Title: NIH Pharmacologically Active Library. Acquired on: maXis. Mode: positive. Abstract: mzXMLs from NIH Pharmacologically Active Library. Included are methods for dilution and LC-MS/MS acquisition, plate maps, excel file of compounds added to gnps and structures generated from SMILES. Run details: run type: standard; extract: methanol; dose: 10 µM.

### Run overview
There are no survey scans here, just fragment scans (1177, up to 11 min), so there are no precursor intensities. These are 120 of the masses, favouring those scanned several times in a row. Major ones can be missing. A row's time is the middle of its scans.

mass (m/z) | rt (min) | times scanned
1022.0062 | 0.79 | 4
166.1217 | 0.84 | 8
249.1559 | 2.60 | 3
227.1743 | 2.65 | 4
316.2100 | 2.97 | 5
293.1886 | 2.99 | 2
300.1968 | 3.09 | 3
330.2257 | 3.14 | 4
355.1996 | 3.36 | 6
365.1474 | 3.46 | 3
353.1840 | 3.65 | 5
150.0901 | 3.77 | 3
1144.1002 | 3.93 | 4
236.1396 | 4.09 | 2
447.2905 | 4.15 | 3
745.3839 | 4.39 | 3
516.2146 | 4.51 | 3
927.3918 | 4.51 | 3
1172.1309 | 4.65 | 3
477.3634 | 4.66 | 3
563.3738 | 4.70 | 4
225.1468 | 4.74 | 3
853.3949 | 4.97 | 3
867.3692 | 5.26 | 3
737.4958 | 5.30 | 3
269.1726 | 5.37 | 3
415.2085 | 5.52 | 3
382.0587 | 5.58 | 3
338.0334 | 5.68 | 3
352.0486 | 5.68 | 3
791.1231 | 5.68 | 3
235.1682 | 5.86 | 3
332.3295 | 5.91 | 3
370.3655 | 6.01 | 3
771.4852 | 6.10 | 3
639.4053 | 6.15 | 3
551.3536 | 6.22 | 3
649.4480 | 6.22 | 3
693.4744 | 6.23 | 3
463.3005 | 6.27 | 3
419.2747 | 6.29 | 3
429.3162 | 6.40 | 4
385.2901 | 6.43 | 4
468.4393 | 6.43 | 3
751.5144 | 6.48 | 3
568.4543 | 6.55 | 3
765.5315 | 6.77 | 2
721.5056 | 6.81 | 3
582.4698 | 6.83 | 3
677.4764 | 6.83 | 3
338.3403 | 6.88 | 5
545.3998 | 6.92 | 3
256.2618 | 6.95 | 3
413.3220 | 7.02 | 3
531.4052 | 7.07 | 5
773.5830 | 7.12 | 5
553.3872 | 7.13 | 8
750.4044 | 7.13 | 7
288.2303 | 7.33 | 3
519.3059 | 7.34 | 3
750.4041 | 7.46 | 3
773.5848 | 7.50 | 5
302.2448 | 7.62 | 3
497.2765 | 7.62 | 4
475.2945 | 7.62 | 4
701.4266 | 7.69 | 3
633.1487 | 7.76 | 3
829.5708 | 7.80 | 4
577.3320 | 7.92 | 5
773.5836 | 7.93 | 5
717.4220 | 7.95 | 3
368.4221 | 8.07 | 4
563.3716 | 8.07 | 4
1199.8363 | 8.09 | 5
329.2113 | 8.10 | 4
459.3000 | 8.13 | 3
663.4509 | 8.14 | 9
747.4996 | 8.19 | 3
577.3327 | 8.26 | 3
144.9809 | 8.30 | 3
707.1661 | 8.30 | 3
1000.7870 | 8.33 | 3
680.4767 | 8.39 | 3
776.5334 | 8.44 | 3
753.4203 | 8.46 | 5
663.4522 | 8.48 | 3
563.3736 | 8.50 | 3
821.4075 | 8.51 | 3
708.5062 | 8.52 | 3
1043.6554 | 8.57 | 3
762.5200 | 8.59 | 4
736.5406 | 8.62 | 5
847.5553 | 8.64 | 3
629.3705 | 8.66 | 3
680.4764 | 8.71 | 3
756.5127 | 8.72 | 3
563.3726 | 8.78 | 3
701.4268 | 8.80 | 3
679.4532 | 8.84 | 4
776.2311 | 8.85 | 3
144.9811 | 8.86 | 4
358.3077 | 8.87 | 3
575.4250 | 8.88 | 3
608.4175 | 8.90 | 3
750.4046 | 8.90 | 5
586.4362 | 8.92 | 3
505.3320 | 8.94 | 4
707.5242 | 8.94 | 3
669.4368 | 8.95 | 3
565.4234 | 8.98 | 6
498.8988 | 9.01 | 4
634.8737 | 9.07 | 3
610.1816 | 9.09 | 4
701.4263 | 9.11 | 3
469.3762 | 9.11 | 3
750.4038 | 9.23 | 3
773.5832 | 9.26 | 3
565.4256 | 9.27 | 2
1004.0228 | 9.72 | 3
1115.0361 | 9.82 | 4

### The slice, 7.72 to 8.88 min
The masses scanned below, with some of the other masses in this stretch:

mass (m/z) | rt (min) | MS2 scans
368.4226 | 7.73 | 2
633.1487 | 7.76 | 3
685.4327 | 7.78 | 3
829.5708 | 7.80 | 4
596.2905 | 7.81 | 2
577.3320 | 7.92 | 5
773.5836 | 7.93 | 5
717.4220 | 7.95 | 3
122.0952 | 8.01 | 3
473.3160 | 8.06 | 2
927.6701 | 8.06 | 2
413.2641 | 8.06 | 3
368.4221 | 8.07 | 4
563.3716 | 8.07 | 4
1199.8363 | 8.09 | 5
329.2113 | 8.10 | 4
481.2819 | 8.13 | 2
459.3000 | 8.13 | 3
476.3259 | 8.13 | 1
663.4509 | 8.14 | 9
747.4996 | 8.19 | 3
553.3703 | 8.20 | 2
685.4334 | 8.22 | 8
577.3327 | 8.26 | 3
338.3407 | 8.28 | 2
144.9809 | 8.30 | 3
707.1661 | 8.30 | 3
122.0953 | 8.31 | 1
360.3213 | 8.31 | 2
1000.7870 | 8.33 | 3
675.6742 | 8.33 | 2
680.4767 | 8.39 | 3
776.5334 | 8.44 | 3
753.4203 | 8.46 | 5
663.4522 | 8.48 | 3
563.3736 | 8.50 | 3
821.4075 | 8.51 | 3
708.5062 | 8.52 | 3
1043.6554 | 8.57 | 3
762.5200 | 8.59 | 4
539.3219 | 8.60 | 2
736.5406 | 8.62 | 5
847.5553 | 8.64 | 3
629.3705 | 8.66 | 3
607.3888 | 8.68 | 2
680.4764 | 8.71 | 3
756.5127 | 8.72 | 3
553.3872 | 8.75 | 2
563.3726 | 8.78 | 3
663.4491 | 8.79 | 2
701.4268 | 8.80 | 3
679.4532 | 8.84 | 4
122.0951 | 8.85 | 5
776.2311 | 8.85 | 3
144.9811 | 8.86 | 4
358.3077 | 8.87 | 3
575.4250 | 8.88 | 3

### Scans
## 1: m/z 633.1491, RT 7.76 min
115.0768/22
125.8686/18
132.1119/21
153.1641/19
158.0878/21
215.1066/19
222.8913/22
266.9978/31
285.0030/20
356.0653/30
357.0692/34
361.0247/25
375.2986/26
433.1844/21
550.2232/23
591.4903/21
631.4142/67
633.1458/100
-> Best ion formula, uncertain: C27H30NaO16+. This ion alone may not settle the call.

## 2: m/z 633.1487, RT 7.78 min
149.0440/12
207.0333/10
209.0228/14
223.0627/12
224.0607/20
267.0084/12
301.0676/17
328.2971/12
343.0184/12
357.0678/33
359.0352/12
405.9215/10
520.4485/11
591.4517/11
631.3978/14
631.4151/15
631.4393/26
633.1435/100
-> Tentatively Luteolin 3',4'-di-O-beta-D-glucopyranoside, O=c1cc(-c2ccc(OC3OC(CO)C(O)C(O)C3O)c(OC3OC(CO)C(O)C(O)C3O)c2)oc2cc(O)cc(O)c12 or a related isomer (C27H30O16, [M+Na]+). This ion alone may not settle the call. Estimated probability 0.52.
Fragment ions:
149.0440 C5H9O5+
357.0678 C11H17O13+
633.1435 C27H30NaO16+ precursor

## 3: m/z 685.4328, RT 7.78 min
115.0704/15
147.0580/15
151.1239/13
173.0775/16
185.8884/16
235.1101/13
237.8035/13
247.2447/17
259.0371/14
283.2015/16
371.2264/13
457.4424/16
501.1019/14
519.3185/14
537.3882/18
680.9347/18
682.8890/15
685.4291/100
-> Best ion formula, uncertain: C42H63NaO4P+. This ion alone may not settle the call.

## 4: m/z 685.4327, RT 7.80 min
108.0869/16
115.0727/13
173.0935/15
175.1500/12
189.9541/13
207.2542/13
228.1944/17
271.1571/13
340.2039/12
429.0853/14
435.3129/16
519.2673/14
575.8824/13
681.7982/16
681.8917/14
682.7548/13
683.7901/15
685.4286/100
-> Best ion formula, uncertain: C42H63NaO4P+. This ion alone may not settle the call.

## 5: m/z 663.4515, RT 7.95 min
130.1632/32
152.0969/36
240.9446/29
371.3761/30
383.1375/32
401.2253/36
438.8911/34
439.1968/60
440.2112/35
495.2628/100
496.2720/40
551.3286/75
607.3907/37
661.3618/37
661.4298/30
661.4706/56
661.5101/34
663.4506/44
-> Tentatively Tris(2,4-di-tert-butylphenyl)phosphate, CC(C)(C)c1ccc(OP(=O)(Oc2ccc(C(C)(C)C)cc2C(C)(C)C)Oc2ccc(C(C)(C)C)cc2C(C)(C)C)c(C(C)(C)C)c1 (C42H63O4P, [M+H]+).

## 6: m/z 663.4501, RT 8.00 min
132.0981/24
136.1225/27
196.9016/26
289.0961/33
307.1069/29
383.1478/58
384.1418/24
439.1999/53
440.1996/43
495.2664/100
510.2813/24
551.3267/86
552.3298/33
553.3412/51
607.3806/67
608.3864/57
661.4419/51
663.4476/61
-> Best ion formula, uncertain: C42H64O4P+.

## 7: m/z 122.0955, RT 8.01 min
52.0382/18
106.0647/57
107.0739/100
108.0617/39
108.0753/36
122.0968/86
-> Tentatively N,N-Dimethylaniline, CN(C)c1ccccc1 (C8H11N, [M+H]+). Estimated probability 0.56. Likely class: Pyridines and derivatives.
Fragment ions:
106.0647 C7H8N+
122.0968 C8H12N+ precursor
Candidates for C8H11N [M+H]+, with the chance of each:
N,N-Dimethylaniline, CN(C)c1ccccc1 (0.56)
2,4,6-Trimethylpyridine, Cc1cc(C)nc(C)c1 (0.05)
other (0.39)

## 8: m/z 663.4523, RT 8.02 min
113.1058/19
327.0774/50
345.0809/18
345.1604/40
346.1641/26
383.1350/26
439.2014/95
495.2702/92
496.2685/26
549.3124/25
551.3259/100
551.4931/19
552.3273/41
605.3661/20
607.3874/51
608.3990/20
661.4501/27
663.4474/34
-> Ion formula C42H64O4P+; adduct and structure open. Estimated probability 0.98.
Fragment ions:
383.1350 C22H24O4P+
439.2014 C26H32O4P+
495.2702 C30H40O4P+
549.3124 C34H46O4P+
551.3259 C34H48O4P+
607.3874 C38H56O4P+
663.4474 C42H64O4P+ precursor
Candidates for C42H63O4P [M+H]+, with the chance of each:
Tris(2,4-di-tert-butylphenyl)phosphate, CC(C)(C)c1ccc(OP(=O)(Oc2ccc(C(C)(C)C)cc2C(C)(C)C)Oc2ccc(C(C)(C)C)cc2C(C)(C)C)c(C(C)(C)C)c1 (0.43)
tris(2,6-ditert-butylphenyl) phosphate, CC(C)(C)c1cccc(C(C)(C)C)c1OP(=O)(Oc1c(C(C)(C)C)cccc1C(C)(C)C)Oc1c(C(C)(C)C)cccc1C(C)(C)C (0.07)
other (0.50)

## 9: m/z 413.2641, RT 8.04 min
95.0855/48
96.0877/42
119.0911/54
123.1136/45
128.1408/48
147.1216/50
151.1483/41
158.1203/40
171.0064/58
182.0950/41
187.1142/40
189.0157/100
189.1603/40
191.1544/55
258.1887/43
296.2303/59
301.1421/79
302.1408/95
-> Best ion formula, uncertain: C24H38NaO4+. A better scan would help confirm this. Much of the strong signal is not assigned to this ion.

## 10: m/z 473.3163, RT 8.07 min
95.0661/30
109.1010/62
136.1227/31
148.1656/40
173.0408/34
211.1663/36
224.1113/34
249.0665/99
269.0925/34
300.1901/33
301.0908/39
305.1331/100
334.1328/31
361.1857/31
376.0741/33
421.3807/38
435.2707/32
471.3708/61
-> Best ion formula, uncertain: C29H46O3P+. A better scan would help confirm this. Much of the strong signal is not assigned to this ion.

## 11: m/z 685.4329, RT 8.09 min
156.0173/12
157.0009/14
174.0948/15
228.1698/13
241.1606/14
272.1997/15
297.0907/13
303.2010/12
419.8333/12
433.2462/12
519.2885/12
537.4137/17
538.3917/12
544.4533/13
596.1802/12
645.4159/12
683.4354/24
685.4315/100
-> Best ion formula, uncertain: C42H63NaO4P+. This ion alone may not settle the call.

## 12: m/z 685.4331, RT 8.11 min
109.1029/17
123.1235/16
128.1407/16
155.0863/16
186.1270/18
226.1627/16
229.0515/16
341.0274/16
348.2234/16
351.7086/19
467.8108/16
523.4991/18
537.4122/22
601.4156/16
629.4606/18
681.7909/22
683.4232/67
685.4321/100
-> Best ion formula, uncertain: C42H63NaO4P+. This ion alone may not settle the call.

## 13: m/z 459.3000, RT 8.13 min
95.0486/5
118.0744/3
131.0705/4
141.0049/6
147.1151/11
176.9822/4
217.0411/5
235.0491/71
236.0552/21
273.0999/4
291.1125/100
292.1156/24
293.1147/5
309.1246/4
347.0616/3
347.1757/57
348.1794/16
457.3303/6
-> Ion C28H44O3P+, likely [M+H]+ of C28H43O3P; structure open. Estimated probability 0.88. Likely class: Benzene and substituted derivatives.
Fragment ions:
147.1151 C11H15+
235.0491 C12H12O3P+
291.1125 C16H20O3P+
347.1757 C20H28O3P+
Candidates for C28H43O3P [M+H]+, with the chance of each:
bis(2,4-ditert-butylphenyl) hydrogen phosphite, CC(C)(C)c1ccc(OP(O)Oc2ccc(C(C)(C)C)cc2C(C)(C)C)c(C(C)(C)C)c1 (0.49)
bis(3,5-ditert-butylphenyl) hydrogen phosphite, CC(C)(C)c1cc(OP(O)Oc2cc(C(C)(C)C)cc(C(C)(C)C)c2)cc(C(C)(C)C)c1 (0.03)
bis(3,4-ditert-butylphenyl) hydrogen phosphite, CC(C)(C)c1ccc(OP(O)Oc2ccc(C(C)(C)C)c(C(C)(C)C)c2)cc1C(C)(C)C (0.03)
other (0.45)

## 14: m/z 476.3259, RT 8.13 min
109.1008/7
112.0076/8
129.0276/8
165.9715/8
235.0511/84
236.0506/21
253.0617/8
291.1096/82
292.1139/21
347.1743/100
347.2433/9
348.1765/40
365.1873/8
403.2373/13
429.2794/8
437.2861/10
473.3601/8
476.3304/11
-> Appears at about the same time as scan 13, and together they fit one molecule, C28H43O3P, as [M+H]+ there and [M+NH4]+ here. Tentatively bis(2,4-ditert-butylphenyl) hydrogen phosphite, CC(C)(C)c1ccc(OP(O)Oc2ccc(C(C)(C)C)cc2C(C)(C)C)c(C(C)(C)C)c1 (C28H43O3P, [M+NH4]+). Estimated probability 0.52. Likely class: Benzene and substituted derivatives.
Fragment ions:
109.1008 C8H13+
347.1743 C20H28O3P+
403.2373 C24H36O3P+
476.3304 C28H47NO3P+ precursor
Candidates for C28H43O3P [M+NH4]+, with the chance of each:
bis(2,4-ditert-butylphenyl) hydrogen phosphite, CC(C)(C)c1ccc(OP(O)Oc2ccc(C(C)(C)C)cc2C(C)(C)C)c(C(C)(C)C)c1 (0.52)
other (0.48)

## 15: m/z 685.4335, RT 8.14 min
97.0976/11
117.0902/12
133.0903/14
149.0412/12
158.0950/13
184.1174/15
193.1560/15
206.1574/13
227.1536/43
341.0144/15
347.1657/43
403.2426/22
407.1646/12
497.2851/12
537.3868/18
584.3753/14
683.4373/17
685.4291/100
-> Best ion formula, uncertain: C42H63NaO4P+. This ion alone may not settle the call.

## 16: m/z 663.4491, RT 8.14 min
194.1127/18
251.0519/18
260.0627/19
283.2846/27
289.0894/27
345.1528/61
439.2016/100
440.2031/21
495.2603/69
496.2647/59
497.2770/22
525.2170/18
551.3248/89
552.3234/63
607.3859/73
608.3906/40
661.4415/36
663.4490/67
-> Ion formula C42H64O4P+; adduct and structure open.

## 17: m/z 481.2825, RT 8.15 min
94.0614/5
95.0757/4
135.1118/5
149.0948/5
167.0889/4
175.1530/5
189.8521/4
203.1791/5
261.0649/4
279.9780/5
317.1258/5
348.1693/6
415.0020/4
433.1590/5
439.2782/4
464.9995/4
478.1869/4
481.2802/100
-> Elutes with scan 14, and the two masses fit one molecule, C28H43O3P, as [M+NH4]+ there and [M+Na]+ here. The ion is then C28H43NaO3P+.

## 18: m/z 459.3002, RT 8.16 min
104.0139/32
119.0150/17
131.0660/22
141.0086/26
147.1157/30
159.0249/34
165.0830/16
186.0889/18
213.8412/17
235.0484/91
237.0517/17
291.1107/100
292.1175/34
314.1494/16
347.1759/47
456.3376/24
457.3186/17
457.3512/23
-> Comes out with scan 14, and together they fit one molecule, C28H43O3P, as [M+NH4]+ there and [M+H]+ here. That would make the ion C28H44O3P+.

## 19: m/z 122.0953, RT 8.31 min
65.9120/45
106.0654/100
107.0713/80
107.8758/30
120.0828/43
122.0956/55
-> Ion C8H12N+, likely [M+H]+ of C8H11N; structure open. Estimated probability 0.97.
Fragment ions:
106.0654 C7H8N+
122.0956 C8H12N+ precursor
Candidates for C8H11N [M+H]+, with the chance of each:
N,N-Dimethylaniline, CN(C)c1ccccc1 (0.49)
2,4,6-Trimethylpyridine, Cc1cc(C)nc(C)c1 (0.07)
other (0.44)

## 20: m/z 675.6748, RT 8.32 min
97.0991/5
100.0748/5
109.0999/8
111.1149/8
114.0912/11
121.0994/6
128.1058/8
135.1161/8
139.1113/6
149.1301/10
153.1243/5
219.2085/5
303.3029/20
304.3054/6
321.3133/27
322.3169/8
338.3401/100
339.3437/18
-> Ion formula C44H87N2O2+; adduct and structure open. Estimated probability 0.99. Likely class: Fatty Acyls.
Fragment ions:
97.0991 C7H13+
100.0748 C5H10NO+
109.0999 C8H13+
111.1149 C8H15+
114.0912 C6H12NO+
121.0994 C9H13+
128.1058 C7H14NO+
135.1161 C10H15+
139.1113 C9H15O+
149.1301 C11H17+
321.3133 C22H41O+
338.3401 C22H44NO+

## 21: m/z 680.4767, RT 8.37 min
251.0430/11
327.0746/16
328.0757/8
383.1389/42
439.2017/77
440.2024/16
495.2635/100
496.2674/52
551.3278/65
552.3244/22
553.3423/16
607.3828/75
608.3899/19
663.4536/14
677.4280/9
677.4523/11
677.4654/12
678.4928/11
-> Ion formula C42H67NO4P+; adduct and structure open. Estimated probability 0.94. Likely class: Organic phosphoric acids and derivatives.
Fragment ions:
327.0746 C18H16O4P+
383.1389 C22H24O4P+
439.2017 C26H32O4P+
495.2635 C30H40O4P+
551.3278 C34H48O4P+
552.3244 C33H47NO4P+
553.3423 C34H50O4P+
607.3828 C38H56O4P+
608.3899 C37H55NO4P+
663.4536 C42H64O4P+

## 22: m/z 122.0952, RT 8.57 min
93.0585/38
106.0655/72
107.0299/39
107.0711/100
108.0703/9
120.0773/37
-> Ion C8H12N+, likely [M+H]+ of C8H11N; structure open. Estimated probability 0.94.
Fragment ions:
106.0655 C7H8N+
Candidates for C8H11N [M+H]+, with the chance of each:
2,4,6-Trimethylpyridine, Cc1cc(C)nc(C)c1 (0.13)
N,N-Dimethylaniline, CN(C)c1ccccc1 (0.06)
other (0.81)

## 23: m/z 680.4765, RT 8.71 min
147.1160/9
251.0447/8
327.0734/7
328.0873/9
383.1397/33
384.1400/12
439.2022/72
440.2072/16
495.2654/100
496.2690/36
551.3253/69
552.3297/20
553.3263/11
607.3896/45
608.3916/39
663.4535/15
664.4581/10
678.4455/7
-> Ion formula C42H67NO4P+; adduct and structure open. Estimated probability 0.94. Likely class: Organic phosphoric acids and derivatives.
Fragment ions:
147.1160 C11H15+
251.0447 C12H12O4P+
327.0734 C18H16O4P+
383.1397 C22H24O4P+
439.2022 C26H32O4P+
495.2654 C30H40O4P+
551.3253 C34H48O4P+
607.3896 C38H56O4P+
608.3916 C37H55NO4P+
663.4535 C42H64O4P+

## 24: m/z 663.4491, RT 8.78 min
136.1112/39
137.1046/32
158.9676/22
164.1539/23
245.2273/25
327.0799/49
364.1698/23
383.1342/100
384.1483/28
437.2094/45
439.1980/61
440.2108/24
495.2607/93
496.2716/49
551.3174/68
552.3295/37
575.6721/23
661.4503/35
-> Best ion formula, uncertain: C42H64O4P+. A better scan would help confirm this.

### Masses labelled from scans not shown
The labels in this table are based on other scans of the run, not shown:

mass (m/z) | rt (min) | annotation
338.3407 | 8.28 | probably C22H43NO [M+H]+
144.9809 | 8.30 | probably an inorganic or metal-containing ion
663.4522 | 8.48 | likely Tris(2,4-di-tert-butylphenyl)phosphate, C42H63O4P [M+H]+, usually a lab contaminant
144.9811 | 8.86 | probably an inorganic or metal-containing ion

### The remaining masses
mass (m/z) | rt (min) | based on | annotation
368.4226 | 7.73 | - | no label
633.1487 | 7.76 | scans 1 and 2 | tentatively Luteolin 3',4'-di-O-beta-D-glucopyranoside or an isomer, C27H30O16 [M+Na]+
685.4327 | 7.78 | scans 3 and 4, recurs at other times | tentatively C42H63NaO4P+ (perhaps background, or a peak's tail)
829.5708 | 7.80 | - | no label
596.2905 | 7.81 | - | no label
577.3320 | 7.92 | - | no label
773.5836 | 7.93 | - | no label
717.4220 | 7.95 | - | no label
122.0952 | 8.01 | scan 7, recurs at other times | tentatively N,N-Dimethylaniline, C8H11N [M+H]+, usually a lab contaminant (perhaps background, or a peak's tail)
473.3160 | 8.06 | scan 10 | tentatively C29H46O3P+ (the spectrum may be mixed)
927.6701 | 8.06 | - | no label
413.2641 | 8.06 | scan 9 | tentatively C24H38NaO4+ (the spectrum may be mixed)
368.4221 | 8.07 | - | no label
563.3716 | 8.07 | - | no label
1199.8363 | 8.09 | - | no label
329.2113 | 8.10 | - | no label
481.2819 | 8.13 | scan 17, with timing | probably [M+Na]+ of the molecule that gives 476.3259 (C28H43O3P), usually a lab contaminant
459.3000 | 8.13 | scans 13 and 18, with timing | probably [M+H]+ of the molecule that gives 476.3259 (C28H43O3P), usually a lab contaminant
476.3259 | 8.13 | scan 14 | tentatively bis(2,4-ditert-butylphenyl) hydrogen phosphite, C28H43O3P [M+NH4]+, usually a lab contaminant
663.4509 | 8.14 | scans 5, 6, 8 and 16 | tentatively Tris(2,4-di-tert-butylphenyl)phosphate, C42H63O4P [M+H]+, usually a lab contaminant
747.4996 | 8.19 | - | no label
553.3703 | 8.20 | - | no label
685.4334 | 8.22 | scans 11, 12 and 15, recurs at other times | tentatively C42H63NaO4P+ (perhaps background, or a peak's tail)
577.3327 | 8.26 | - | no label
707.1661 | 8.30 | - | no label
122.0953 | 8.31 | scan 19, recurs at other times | probably C8H11N [M+H]+ (perhaps background, or a peak's tail)
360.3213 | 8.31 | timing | probably [M+Na]+ of the molecule that gives 338.3407 (C22H43NO)
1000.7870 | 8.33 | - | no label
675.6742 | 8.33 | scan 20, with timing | probably [2M+H]+ of the molecule that gives 338.3407 (C22H43NO)
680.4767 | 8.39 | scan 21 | C42H67NO4P+
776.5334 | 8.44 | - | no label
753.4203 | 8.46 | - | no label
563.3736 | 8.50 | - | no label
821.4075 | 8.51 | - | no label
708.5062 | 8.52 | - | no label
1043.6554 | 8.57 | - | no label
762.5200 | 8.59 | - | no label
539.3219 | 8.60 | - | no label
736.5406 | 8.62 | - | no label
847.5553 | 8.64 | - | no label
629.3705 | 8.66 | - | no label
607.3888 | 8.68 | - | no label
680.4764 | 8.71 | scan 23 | C42H67NO4P+
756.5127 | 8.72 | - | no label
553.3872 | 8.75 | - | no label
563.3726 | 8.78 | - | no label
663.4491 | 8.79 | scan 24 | tentatively C42H64O4P+
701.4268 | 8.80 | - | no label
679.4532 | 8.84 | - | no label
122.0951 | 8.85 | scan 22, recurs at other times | probably C8H11N [M+H]+ (perhaps background, or a peak's tail)
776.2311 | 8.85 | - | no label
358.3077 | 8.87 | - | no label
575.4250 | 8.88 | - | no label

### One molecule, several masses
- At 8.13 min, 3 masses probably come from one molecule, tentatively bis(2,4-ditert-butylphenyl) hydrogen phosphite (C28H43O3P), usually a lab contaminant: 476.3259 [M+NH4]+, 459.3000 [M+H]+ and 481.2819 [M+Na]+.
- At 8.28 min, 3 masses probably come from one molecule, C22H43NO: 338.3407 [M+H]+, 360.3213 [M+Na]+ and 675.6742 [2M+H]+.